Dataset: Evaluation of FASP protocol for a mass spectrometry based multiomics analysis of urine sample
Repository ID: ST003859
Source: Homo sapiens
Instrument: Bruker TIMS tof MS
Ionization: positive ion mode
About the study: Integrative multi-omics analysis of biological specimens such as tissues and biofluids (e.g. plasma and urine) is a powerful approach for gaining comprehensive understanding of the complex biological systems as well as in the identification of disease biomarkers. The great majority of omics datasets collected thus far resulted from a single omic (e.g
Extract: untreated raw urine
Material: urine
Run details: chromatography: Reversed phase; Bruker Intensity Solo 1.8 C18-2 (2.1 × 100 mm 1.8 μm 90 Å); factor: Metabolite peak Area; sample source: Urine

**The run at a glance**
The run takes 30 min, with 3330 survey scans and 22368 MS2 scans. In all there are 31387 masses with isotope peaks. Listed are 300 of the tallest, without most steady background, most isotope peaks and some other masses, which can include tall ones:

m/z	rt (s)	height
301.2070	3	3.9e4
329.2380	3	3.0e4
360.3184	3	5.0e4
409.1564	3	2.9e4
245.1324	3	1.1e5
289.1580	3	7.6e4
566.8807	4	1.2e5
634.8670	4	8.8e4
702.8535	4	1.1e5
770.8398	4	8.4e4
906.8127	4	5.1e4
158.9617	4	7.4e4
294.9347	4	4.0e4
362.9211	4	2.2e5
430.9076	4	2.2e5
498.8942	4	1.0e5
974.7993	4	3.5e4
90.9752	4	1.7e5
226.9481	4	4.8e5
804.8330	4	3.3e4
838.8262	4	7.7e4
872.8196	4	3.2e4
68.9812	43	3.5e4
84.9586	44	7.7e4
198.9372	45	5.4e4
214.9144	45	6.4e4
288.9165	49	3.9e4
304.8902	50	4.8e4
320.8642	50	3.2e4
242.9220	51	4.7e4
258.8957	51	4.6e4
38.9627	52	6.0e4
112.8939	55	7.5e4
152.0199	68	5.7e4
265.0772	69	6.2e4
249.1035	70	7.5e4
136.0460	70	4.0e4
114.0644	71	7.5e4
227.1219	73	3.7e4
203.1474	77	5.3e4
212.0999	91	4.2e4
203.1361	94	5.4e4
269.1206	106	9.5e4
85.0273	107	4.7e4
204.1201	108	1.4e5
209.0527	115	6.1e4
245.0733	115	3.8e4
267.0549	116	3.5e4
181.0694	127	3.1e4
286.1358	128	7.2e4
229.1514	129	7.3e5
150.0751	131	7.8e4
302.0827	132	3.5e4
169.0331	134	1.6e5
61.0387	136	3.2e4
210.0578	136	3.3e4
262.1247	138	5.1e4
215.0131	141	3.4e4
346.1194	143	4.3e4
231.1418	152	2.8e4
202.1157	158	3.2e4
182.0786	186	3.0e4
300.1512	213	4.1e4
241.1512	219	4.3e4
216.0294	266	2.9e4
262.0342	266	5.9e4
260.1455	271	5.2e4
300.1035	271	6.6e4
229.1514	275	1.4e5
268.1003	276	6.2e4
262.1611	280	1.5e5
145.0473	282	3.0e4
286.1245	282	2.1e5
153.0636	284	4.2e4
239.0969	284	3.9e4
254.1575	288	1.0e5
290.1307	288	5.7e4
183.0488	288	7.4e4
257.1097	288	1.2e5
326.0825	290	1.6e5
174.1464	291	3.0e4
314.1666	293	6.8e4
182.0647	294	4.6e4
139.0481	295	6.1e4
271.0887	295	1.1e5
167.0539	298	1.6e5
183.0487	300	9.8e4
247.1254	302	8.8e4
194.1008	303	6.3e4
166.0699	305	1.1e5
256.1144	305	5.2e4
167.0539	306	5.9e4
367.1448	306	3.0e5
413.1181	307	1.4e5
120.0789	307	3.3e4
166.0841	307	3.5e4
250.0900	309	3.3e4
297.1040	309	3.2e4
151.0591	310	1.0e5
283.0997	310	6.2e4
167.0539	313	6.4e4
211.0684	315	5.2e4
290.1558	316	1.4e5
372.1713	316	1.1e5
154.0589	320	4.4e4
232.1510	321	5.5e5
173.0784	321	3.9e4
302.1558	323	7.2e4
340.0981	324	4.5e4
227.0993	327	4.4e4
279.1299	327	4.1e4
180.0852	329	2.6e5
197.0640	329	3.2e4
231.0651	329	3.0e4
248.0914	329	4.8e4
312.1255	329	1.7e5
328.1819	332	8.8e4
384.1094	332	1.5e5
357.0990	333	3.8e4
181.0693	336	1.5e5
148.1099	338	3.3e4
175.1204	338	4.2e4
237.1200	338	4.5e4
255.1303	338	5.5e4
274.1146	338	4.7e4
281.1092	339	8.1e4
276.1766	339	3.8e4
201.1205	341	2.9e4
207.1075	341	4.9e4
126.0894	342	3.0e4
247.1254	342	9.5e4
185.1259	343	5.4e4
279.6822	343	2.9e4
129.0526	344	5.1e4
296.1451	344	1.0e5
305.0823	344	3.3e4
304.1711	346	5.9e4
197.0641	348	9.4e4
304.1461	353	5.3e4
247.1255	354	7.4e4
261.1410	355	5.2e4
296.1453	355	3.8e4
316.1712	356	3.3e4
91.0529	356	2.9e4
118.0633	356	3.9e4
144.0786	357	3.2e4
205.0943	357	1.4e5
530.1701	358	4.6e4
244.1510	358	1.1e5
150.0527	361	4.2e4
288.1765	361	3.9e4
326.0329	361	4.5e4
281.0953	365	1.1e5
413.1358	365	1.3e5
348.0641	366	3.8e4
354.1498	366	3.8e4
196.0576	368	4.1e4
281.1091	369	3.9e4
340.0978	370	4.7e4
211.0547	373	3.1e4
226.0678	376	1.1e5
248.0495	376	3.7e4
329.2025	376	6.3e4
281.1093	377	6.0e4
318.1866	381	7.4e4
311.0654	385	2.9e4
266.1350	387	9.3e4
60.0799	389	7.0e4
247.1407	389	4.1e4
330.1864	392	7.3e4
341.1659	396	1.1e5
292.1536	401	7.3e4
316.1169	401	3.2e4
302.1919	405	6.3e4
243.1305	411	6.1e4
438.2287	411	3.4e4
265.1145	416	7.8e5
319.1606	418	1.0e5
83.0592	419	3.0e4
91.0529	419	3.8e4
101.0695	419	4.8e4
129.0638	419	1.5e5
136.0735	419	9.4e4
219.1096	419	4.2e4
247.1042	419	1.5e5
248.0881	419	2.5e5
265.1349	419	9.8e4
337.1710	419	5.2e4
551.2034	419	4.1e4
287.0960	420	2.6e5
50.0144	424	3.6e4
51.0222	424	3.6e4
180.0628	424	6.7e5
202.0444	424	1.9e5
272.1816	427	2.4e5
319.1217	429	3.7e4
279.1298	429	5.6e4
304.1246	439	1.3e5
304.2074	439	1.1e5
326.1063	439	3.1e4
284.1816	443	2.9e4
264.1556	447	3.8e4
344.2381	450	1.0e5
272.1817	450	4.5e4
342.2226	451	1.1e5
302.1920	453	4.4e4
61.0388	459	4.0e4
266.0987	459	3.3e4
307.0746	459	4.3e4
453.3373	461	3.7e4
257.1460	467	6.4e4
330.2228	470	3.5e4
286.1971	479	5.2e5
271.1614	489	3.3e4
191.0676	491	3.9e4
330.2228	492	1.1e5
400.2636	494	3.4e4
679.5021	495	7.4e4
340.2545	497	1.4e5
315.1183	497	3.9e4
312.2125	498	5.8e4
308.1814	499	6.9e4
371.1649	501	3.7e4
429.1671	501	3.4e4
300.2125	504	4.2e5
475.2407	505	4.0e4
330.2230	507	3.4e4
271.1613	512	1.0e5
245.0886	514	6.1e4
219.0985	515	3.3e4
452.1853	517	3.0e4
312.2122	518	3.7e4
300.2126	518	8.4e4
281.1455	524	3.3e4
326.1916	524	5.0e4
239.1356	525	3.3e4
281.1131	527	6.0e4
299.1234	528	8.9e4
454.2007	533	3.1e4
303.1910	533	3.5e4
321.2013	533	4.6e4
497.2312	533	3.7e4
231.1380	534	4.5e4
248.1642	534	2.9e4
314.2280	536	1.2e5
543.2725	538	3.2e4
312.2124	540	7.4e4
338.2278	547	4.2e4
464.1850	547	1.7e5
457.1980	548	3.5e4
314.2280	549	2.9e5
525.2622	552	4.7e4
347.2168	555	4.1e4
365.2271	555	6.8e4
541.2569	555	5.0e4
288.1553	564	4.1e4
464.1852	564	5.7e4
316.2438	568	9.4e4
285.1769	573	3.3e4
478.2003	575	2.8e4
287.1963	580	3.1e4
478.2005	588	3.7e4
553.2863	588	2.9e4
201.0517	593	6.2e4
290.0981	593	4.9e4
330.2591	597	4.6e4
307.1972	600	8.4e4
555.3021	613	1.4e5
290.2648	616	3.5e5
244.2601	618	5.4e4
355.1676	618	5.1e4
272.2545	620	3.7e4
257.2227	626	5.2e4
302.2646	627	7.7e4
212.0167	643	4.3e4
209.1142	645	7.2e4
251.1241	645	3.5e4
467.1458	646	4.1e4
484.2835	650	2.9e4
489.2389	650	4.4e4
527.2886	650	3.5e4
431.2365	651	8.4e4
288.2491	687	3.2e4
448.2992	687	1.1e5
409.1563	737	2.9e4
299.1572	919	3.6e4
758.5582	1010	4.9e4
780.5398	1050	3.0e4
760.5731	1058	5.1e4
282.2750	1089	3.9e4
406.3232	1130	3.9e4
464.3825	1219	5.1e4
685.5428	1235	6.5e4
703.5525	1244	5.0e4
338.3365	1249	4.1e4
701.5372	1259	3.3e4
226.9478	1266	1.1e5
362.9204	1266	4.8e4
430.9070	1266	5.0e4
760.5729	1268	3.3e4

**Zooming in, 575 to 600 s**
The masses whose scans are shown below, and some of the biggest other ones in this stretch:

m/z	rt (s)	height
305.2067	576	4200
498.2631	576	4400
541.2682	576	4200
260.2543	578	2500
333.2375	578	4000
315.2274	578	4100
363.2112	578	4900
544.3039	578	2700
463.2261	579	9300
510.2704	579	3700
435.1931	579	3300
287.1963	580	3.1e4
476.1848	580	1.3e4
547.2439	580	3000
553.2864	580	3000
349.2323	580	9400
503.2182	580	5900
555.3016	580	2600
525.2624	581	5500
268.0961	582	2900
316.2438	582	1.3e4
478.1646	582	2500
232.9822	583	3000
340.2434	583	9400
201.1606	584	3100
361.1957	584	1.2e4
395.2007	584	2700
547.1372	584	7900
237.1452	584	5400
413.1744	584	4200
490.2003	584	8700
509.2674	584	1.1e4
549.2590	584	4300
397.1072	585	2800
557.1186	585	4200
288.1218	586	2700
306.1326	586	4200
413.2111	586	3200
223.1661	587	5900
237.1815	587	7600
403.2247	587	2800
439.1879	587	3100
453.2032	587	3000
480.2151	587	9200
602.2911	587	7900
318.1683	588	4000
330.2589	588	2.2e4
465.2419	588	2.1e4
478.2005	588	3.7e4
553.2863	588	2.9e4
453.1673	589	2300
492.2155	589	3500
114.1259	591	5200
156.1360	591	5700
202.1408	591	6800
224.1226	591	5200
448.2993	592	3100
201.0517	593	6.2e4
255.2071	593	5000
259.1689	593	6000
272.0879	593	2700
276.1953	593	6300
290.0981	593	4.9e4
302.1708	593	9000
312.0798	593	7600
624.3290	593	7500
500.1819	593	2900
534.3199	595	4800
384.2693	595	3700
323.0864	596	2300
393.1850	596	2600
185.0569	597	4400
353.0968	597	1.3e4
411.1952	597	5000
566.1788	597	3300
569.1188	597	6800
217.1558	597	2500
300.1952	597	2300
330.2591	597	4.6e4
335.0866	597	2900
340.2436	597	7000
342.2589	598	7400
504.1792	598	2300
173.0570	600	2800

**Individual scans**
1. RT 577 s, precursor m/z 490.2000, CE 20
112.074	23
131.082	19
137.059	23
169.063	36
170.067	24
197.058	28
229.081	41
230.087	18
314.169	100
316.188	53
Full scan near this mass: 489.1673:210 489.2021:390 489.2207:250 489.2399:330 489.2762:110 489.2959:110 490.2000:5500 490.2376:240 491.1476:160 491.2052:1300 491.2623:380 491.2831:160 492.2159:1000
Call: Candidate ion formulas, none certain: C20H32N3O11+ 0.19. Losses from the precursor: C6H8O6 to 314.169.

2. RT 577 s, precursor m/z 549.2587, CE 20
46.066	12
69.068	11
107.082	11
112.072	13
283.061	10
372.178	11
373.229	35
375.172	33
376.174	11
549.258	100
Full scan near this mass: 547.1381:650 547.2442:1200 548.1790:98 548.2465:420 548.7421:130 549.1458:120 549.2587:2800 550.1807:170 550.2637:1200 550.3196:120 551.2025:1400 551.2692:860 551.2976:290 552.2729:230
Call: Losses from the precursor: C6H8O6 to 373.229. By mass alone: 46.066 C2H8N+.

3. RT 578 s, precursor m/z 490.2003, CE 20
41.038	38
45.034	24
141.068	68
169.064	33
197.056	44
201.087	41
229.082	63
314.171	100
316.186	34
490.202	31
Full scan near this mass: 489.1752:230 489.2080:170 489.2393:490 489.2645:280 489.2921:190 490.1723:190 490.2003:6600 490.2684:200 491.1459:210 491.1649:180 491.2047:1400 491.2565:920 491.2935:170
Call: Losses from the precursor: C6H8O6 to 314.171. By mass alone: 45.034 C2H5O+, 41.038 C3H5+.

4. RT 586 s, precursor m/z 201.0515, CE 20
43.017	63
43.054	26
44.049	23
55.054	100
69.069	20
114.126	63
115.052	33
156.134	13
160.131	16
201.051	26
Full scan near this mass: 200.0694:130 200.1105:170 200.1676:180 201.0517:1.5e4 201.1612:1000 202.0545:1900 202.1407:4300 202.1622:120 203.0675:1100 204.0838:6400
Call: Ion formula C12H9O3+; adduct and structure open. This scan alone may not settle the call.

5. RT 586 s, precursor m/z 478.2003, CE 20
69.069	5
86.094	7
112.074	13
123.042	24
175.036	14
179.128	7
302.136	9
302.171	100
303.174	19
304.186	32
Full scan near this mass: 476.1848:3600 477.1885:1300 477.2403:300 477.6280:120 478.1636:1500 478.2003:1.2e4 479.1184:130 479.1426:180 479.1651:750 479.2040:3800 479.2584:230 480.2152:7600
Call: Ion formula probably C24H32NO9+.
Peaks: 69.069 C5H9+; 86.094 C5H12N+; 112.074 C6H10NO+; 123.042 C7H7O2+; 179.128 C8H19O4+; 302.136 C17H20NO4+

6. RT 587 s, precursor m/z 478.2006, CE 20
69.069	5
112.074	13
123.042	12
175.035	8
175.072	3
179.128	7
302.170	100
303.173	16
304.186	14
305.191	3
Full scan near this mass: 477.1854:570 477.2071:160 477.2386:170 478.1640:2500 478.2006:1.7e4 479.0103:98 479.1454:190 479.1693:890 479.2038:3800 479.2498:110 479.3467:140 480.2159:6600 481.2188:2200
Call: Ion formula probably C24H32NO9+.
Peaks: 69.069 C5H9+; 112.074 C6H10NO+; 123.042 C7H7O2+; 179.128 C8H19O4+

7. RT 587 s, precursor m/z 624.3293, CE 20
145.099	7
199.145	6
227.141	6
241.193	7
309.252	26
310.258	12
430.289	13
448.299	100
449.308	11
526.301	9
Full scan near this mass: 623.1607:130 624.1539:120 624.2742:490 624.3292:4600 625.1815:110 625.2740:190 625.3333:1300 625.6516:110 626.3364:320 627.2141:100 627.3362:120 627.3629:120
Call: C32H50NO11+; most likely C32H49NO11 as [M+H]+. No structure assigned. Likely class: Steroids and steroid derivatives. This scan alone may not settle the call.
Peaks: 145.099 C11H13+; 199.145 C15H19+; 227.141 C16H19O+; 241.193 C18H25+; 448.299 C26H42NO5+; 526.301 C27H44NO9+
Chance of each structure for C32H49NO11 [M+H]+: CC(CCC(=O)NCC(=O)O)C1CCC2C3CCC4CC(OC(=O)C(O)C(O)C(O)C(O)C=O)CCC4(C)C3CC(=O)C12C (in silico), p=10%; CC(CCC(=O)NCC(=O)O)C1CCC2C3CCC4CC(OC5OC(C(=O)O)C(O)C(O)C5O)CCC4(C)C3CC(=O)C12C (in silico), p=3%; none of these, p=87%

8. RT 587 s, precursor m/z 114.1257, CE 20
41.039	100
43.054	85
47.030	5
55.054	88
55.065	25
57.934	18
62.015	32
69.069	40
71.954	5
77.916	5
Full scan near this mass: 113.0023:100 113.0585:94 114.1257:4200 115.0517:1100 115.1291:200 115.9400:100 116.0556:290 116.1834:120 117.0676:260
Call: Ion formula C7H16N+; adduct and structure open. This scan alone may not settle the call.
Peaks: 41.039 C3H5+; 43.054 C3H7+; 55.054 C4H7+; 69.069 C5H9+

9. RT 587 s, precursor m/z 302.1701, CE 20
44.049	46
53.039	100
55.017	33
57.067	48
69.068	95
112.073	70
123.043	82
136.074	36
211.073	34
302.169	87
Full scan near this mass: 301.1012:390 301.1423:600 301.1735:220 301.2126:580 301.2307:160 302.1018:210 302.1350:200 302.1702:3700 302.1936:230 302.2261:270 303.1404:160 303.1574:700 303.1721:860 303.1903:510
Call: By mass alone: 69.068 C5H9+, 55.017 C3H3O+, 44.049 C2H6N+.

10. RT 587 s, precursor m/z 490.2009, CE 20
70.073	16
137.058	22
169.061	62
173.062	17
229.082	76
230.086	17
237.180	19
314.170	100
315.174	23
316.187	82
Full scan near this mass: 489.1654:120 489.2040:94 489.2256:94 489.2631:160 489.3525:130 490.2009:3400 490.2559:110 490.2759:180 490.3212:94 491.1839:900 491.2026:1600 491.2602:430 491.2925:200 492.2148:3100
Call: Losses from the precursor: C6H8O6 to 314.170.

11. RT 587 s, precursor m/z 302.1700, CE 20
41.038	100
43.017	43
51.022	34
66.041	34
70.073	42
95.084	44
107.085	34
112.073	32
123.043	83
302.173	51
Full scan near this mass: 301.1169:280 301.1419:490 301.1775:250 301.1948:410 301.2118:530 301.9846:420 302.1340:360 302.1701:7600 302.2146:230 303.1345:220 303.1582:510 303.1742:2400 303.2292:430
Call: Ion formula probably C18H24NO3+. This scan alone may not settle the call.
Peaks: 41.038 C3H5+; 43.017 C2H3O+; 51.022 C4H3+; 95.084 C7H11+; 107.085 C8H11+; 112.073 C6H10NO+; 123.043 C7H7O2+; 302.173 precursor

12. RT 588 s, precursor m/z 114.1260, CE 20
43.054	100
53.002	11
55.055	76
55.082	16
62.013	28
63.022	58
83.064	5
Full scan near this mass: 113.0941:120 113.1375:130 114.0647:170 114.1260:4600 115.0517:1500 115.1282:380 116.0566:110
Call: Ion formula probably C7H16N+.
Peaks: 43.054 C3H7+; 55.055 C4H7+
Chance of each structure for C7H15N [M+H]+: Azocane, C1CCCNCCC1, p=19%; 4-Methylcyclohexylamine, CC1CCC(N)CC1, p=3%; none of these, p=78%

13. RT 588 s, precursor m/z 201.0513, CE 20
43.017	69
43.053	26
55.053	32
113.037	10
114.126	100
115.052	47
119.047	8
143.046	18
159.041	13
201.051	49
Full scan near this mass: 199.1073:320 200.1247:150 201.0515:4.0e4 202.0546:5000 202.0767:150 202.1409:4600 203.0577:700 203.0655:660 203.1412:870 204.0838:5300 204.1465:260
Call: Ion formula C12H9O3+; adduct and structure open. This scan alone may not settle the call.

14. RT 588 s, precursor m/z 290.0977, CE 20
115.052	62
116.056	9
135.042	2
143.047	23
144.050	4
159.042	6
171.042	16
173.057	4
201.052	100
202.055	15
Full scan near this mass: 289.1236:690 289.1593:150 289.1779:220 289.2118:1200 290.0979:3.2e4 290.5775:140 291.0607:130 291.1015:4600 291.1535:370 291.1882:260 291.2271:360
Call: Ion formula C15H16NO5+; adduct and structure open. Likely class: Carboxylic acids and derivatives.
Peaks: 115.052 C9H7+; 143.047 C10H7O+; 159.042 C10H7O2+; 171.042 C11H7O2+; 201.052 C12H9O3+

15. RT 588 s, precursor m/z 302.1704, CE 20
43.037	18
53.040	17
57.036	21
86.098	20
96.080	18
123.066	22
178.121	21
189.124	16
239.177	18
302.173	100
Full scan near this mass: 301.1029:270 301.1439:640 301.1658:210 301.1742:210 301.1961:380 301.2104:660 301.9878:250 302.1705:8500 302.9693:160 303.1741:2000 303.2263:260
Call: Ion formula probably C18H24NO3+. This scan alone may not settle the call.

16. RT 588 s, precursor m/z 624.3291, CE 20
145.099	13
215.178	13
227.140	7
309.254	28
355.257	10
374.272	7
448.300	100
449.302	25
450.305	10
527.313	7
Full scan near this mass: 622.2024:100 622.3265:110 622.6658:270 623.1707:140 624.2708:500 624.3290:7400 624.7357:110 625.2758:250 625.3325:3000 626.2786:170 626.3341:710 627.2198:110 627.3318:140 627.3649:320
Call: C32H50NO11+; most likely C32H49NO11 as [M+H]+. No structure assigned. Likely class: Steroids and steroid derivatives. This scan alone may not settle the call.
Peaks: 145.099 C11H13+; 215.178 C16H23+; 227.140 C16H19O+; 309.254 C23H33+; 448.300 C26H42NO5+; 527.313 C28H47O9+
Chance of each structure for C32H49NO11 [M+H]+: CC(CCC(=O)NCC(=O)O)C1CCC2C3CCC4CC(OC(=O)C(O)C(O)C(O)C(O)C=O)CCC4(C)C3CC(=O)C12C (in silico), p=10%; CC(CCC(=O)NCC(=O)O)C1CCC2C3CCC4CC(OC5OC(C(=O)O)C(O)C(O)C5O)CCC4(C)C3CC(=O)C12C (in silico), p=3%; none of these, p=87%

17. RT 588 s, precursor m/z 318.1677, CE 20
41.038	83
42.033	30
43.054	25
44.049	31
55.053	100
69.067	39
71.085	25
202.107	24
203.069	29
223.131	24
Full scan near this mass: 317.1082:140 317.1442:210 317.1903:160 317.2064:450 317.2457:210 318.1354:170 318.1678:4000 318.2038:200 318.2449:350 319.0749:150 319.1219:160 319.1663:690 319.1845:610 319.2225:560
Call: Ion formula probably C18H24NO4+. This scan alone may not settle the call.
Peaks: 41.038 C3H5+; 42.033 C2H4N+; 43.054 C3H7+; 44.049 C2H6N+; 55.053 C4H7+; 71.085 C5H11+; 202.107 C9H16NO4+; 203.069 C12H11O3+; 223.131 C13H19O3+

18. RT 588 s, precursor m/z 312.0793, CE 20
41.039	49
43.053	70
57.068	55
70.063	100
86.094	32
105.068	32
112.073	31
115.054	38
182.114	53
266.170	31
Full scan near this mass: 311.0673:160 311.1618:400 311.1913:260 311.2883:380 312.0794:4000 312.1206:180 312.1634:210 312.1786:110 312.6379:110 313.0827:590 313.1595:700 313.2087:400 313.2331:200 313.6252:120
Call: C15H15NNaO5+; most likely C15H15NO5 as [M+Na]+. No structure assigned. Likely class: Carboxylic acids and derivatives. Another ion of the same compound would help confirm this.
Peaks: 41.039 C3H5+; 43.053 C3H7+; 57.068 C4H9+; 70.063 C4H8N+; 115.054 C9H7+

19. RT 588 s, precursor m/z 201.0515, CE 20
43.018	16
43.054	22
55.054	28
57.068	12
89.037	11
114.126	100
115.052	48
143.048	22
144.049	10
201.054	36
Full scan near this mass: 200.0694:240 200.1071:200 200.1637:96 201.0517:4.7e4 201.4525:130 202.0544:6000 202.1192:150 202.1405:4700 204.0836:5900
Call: Elutes with scan 14, which has this ion among its fragments, so it may be a piece formed before the scan. Without that clue: Ion formula C12H9O3+; adduct and structure open. This scan alone may not settle the call.

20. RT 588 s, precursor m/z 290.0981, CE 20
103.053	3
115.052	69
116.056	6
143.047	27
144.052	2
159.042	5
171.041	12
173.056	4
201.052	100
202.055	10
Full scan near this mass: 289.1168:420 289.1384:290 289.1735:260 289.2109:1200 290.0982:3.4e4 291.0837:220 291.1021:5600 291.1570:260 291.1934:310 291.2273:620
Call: Elutes with scan 18, and together they fit one molecule, C15H15NO5, as [M+Na]+ there and [M+H]+ here. That would make the ion C15H16NO5+.
Peaks: 115.052 C9H7+; 143.047 C10H7O+; 159.042 C10H7O2+; 201.052 C12H9O3+

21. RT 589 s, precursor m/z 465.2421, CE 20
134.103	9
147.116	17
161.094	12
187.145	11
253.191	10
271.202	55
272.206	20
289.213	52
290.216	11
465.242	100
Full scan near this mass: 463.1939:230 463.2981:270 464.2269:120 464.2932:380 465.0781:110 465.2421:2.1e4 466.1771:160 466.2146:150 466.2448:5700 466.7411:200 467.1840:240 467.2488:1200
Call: Ion formula probably C25H37O8+.
Peaks: 147.116 C11H15+; 161.094 C11H13O+; 187.145 C14H19+; 271.202 C19H27O+; 289.213 C19H29O2+; 465.242 precursor

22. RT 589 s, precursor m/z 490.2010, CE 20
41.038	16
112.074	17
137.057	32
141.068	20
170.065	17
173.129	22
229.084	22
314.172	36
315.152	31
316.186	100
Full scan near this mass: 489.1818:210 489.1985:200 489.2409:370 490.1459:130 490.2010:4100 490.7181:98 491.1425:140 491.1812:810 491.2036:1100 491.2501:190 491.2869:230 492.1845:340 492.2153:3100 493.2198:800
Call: Candidate ion formulas, none certain: C20H32N3O11+ 0.16. Losses from the precursor: C6H8O6 to 314.172. By mass alone: 41.038 C3H5+.

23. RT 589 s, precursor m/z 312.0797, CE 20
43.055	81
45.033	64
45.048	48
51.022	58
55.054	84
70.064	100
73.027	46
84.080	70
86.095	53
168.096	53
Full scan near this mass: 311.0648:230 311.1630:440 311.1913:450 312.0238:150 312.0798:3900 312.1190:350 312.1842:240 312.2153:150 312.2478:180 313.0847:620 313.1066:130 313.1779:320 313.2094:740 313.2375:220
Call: C15H15NNaO5+; most likely C15H15NO5 as [M+Na]+. No structure assigned. Likely class: Carboxylic acids and derivatives. Another ion of the same compound would help confirm this.
Peaks: 43.055 C3H7+; 45.033 C2H5O+; 55.054 C4H7+; 70.064 C4H8N+; 73.027 C3H5O2+; 84.080 C5H10N+

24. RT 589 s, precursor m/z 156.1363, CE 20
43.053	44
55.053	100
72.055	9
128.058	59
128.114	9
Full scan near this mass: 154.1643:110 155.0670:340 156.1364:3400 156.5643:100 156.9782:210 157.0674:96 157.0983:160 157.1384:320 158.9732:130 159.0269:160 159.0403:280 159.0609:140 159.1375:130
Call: Ion formula probably C9H18NO+.
Peaks: 43.053 C3H7+; 55.053 C4H7+

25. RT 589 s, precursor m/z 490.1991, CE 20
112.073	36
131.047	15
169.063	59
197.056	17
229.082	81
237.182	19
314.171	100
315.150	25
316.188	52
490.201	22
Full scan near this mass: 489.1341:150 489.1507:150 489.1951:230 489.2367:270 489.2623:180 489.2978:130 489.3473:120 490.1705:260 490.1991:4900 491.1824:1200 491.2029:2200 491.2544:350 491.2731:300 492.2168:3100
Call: Candidate ion formulas, none certain: C20H32N3O11+ 0.10. Losses from the precursor: C6H8O6 to 314.171.

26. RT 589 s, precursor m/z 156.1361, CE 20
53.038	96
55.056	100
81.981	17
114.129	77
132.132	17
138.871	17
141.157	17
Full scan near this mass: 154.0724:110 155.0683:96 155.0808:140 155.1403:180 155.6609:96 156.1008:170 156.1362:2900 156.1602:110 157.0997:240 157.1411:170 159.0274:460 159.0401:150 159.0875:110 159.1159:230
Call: Ion formula C9H18NO+; adduct and structure open. This scan alone may not settle the call.

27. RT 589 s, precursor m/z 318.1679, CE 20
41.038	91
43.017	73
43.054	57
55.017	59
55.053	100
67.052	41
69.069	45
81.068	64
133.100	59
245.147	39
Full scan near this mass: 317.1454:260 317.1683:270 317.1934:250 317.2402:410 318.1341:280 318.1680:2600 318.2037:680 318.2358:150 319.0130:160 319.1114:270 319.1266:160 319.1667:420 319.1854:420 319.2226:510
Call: Ion formula probably C18H24NO4+.
Peaks: 41.038 C3H5+; 43.017 C2H3O+; 43.054 C3H7+; 55.017 C3H3O+; 55.053 C4H7+; 67.052 C5H7+; 69.069 C5H9+; 81.068 C6H9+; 133.100 C10H13+

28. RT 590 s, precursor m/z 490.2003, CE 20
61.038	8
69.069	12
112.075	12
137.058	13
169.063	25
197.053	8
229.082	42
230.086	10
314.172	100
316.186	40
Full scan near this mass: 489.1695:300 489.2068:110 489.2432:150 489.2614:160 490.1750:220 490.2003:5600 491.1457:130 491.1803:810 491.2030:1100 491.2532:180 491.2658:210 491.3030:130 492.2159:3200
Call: Losses from the precursor: C6H8O6 to 314.172. By mass alone: 69.069 C5H9+.

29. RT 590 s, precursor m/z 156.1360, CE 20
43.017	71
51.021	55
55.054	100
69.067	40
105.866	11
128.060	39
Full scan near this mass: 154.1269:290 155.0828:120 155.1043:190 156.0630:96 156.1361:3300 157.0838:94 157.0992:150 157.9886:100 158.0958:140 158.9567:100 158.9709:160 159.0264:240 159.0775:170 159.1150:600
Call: Ion formula C9H18NO+; adduct and structure open.
Peaks: 43.017 C2H3O+; 51.021 C4H3+; 55.054 C4H7+

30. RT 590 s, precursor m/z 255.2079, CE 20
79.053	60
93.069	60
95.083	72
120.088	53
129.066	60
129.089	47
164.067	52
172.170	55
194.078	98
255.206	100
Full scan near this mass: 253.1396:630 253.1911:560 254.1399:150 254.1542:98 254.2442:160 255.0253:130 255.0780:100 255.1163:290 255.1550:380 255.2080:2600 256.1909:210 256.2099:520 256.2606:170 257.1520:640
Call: Ion formula probably C19H27+. May be an in-source fragment. Much of the strong signal is not assigned to this ion.

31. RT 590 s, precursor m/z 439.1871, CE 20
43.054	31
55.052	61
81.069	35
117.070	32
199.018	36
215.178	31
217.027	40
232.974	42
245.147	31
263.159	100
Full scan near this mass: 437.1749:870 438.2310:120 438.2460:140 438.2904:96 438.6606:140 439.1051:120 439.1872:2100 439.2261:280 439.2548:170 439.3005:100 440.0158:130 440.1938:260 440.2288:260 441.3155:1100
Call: Losses from the precursor: C6H8O6 to 263.159. By mass alone: 55.052 C4H7+, 43.054 C3H7+.

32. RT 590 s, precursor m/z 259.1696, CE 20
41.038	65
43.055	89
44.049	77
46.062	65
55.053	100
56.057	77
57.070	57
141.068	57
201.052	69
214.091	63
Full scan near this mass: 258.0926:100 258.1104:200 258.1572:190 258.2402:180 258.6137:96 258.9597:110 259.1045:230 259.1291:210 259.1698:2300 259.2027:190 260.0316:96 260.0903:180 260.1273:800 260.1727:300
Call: By mass alone: 57.070 C4H9+, 55.053 C4H7+, 44.049 C2H6N+, 43.055 C3H7+, 41.038 C3H5+.

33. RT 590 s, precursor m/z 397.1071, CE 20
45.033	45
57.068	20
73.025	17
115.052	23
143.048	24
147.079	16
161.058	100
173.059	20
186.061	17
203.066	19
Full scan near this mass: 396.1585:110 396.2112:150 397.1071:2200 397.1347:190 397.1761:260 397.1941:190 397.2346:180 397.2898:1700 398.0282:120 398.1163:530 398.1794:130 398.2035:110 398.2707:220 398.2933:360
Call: By mass alone: 57.068 C4H9+, 45.033 C2H5O+. The spectrum may be mixed.

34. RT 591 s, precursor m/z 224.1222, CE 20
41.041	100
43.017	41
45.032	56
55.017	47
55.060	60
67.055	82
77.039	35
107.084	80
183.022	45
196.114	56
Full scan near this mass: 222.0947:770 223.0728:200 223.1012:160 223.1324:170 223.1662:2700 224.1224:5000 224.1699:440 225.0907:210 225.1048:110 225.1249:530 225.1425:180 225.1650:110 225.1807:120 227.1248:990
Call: By mass alone: 67.055 C5H7+, 55.017 C3H3O+, 45.032 C2H5O+, 43.017 C2H3O+.

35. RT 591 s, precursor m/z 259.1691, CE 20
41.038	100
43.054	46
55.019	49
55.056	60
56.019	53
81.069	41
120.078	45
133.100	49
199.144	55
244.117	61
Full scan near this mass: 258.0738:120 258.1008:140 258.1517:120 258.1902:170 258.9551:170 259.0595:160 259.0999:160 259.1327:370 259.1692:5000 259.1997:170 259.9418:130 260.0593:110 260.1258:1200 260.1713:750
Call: By mass alone: 55.019 C3H3O+, 43.054 C3H7+, 41.038 C3H5+.

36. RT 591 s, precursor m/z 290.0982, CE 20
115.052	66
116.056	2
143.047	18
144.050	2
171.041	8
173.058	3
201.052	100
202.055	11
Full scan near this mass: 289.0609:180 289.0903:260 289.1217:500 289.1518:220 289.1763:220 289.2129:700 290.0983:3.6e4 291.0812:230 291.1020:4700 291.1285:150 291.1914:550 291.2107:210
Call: Elutes with scan 18, and together they fit one molecule, C15H15NO5, as [M+Na]+ there and [M+H]+ here. That would make the ion C15H16NO5+.
Peaks: 115.052 C9H7+; 143.047 C10H7O+; 201.052 C12H9O3+

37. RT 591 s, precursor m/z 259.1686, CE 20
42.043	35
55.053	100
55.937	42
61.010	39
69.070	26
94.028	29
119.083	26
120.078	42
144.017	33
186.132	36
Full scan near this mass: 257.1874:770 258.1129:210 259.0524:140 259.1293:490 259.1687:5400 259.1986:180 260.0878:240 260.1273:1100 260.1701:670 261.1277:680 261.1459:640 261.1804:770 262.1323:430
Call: By mass alone: 69.070 C5H9+, 55.053 C4H7+.

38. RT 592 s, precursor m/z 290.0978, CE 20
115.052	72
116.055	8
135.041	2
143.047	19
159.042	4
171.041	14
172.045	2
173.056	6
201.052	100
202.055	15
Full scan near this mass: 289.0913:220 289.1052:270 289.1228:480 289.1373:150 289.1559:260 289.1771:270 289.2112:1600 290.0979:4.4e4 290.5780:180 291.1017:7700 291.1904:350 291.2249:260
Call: Elutes with scan 18, and together they fit one molecule, C15H15NO5, as [M+Na]+ there and [M+H]+ here. That would make the ion C15H16NO5+.
Peaks: 115.052 C9H7+; 143.047 C10H7O+; 201.052 C12H9O3+

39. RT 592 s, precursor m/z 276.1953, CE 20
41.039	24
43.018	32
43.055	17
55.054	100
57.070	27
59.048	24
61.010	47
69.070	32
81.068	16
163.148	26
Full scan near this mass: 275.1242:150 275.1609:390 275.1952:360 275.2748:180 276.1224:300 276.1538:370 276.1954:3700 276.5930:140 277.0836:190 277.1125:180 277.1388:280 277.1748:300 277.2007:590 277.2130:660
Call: Ion formula C17H26NO2+; adduct and structure open. Another ion of the same compound would help confirm this.
Peaks: 41.039 C3H5+; 43.018 C2H3O+; 43.055 C3H7+; 55.054 C4H7+; 57.070 C4H9+; 59.048 C3H7O+; 69.070 C5H9+; 81.068 C6H9+; 163.148 C12H19+

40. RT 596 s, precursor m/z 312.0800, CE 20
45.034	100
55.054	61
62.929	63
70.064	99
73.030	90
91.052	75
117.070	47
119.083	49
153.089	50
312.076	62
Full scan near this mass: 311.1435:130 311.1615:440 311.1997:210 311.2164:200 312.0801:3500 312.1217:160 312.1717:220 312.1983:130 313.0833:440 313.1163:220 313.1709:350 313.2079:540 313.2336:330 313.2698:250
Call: Candidate ion formulas, none certain: C15H15NNaO5+ 0.14. By mass alone: 73.030 C3H5O2+, 70.064 C4H8N+, 55.054 C4H7+, 45.034 C2H5O+.

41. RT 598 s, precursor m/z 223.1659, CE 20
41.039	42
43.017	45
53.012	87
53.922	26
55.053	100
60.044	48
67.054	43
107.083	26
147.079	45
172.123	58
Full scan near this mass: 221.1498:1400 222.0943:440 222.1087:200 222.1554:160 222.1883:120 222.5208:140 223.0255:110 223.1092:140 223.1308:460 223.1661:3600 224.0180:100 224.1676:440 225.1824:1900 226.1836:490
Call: By mass alone: 60.044 C2H6NO+, 55.053 C4H7+, 43.017 C2H3O+, 41.039 C3H5+.

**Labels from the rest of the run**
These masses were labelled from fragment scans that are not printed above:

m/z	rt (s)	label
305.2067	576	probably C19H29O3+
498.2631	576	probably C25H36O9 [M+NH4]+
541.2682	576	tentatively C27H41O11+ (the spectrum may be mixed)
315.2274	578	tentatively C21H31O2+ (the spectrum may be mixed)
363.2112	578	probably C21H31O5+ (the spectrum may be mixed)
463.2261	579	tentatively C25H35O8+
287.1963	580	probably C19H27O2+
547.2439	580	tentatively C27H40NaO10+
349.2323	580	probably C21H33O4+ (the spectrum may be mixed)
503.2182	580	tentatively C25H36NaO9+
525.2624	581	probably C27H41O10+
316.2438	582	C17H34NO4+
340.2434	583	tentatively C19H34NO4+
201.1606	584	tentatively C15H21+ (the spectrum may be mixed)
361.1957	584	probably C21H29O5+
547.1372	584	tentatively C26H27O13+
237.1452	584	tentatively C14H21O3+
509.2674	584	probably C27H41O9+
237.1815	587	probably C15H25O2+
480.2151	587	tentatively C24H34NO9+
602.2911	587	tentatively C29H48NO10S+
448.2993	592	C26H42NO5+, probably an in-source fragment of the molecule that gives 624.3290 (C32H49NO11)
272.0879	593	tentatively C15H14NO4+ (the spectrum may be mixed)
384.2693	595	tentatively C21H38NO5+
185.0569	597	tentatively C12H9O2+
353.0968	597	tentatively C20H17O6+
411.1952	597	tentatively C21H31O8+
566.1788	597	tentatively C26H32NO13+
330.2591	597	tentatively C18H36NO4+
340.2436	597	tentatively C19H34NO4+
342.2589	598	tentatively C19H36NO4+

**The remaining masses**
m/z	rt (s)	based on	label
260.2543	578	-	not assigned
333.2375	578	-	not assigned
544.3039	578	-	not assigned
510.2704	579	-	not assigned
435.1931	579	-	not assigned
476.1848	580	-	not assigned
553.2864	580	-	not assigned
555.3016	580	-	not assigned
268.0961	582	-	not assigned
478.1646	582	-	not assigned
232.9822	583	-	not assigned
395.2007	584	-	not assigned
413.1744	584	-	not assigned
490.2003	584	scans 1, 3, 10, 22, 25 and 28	not assigned
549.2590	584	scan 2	not assigned
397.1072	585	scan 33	not assigned
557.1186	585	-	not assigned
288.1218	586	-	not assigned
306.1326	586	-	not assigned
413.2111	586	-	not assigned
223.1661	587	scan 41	not assigned
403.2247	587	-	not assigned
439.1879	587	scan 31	not assigned
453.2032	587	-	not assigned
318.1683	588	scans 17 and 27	tentatively C18H24NO4+
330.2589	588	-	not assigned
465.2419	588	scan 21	tentatively C25H37O8+
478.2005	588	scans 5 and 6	tentatively C24H32NO9+
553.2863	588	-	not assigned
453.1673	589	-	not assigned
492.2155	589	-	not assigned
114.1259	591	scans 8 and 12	probably C7H16N+
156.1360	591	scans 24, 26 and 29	tentatively C9H18NO+
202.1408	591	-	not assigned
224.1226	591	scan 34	not assigned
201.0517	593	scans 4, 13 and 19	probably C12H9O3+
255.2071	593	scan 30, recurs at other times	tentatively C19H27+ (the spectrum may be mixed) (perhaps background, or a peak's tail)
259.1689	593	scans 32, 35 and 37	not assigned
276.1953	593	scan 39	probably C17H26NO2+
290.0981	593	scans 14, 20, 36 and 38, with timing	probably [M+H]+ of the molecule that gives 312.0798 (C15H15NO5)
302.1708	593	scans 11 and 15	tentatively C18H24NO3+
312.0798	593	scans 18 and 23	probably C15H15NO5 [M+Na]+
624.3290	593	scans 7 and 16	probably C32H49NO11 [M+H]+
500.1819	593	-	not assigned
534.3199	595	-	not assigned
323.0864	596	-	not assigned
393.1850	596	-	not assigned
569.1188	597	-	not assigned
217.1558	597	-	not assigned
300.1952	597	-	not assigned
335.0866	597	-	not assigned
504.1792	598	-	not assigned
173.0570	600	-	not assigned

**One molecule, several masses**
- At 593 s, 2 masses probably come from one molecule, C15H15NO5: 312.0798 [M+Na]+ and 290.0981 [M+H]+.
- At 593 s, 2 masses probably come from one molecule, C32H49NO11: 624.3290 [M+H]+ and 448.2993 fragment.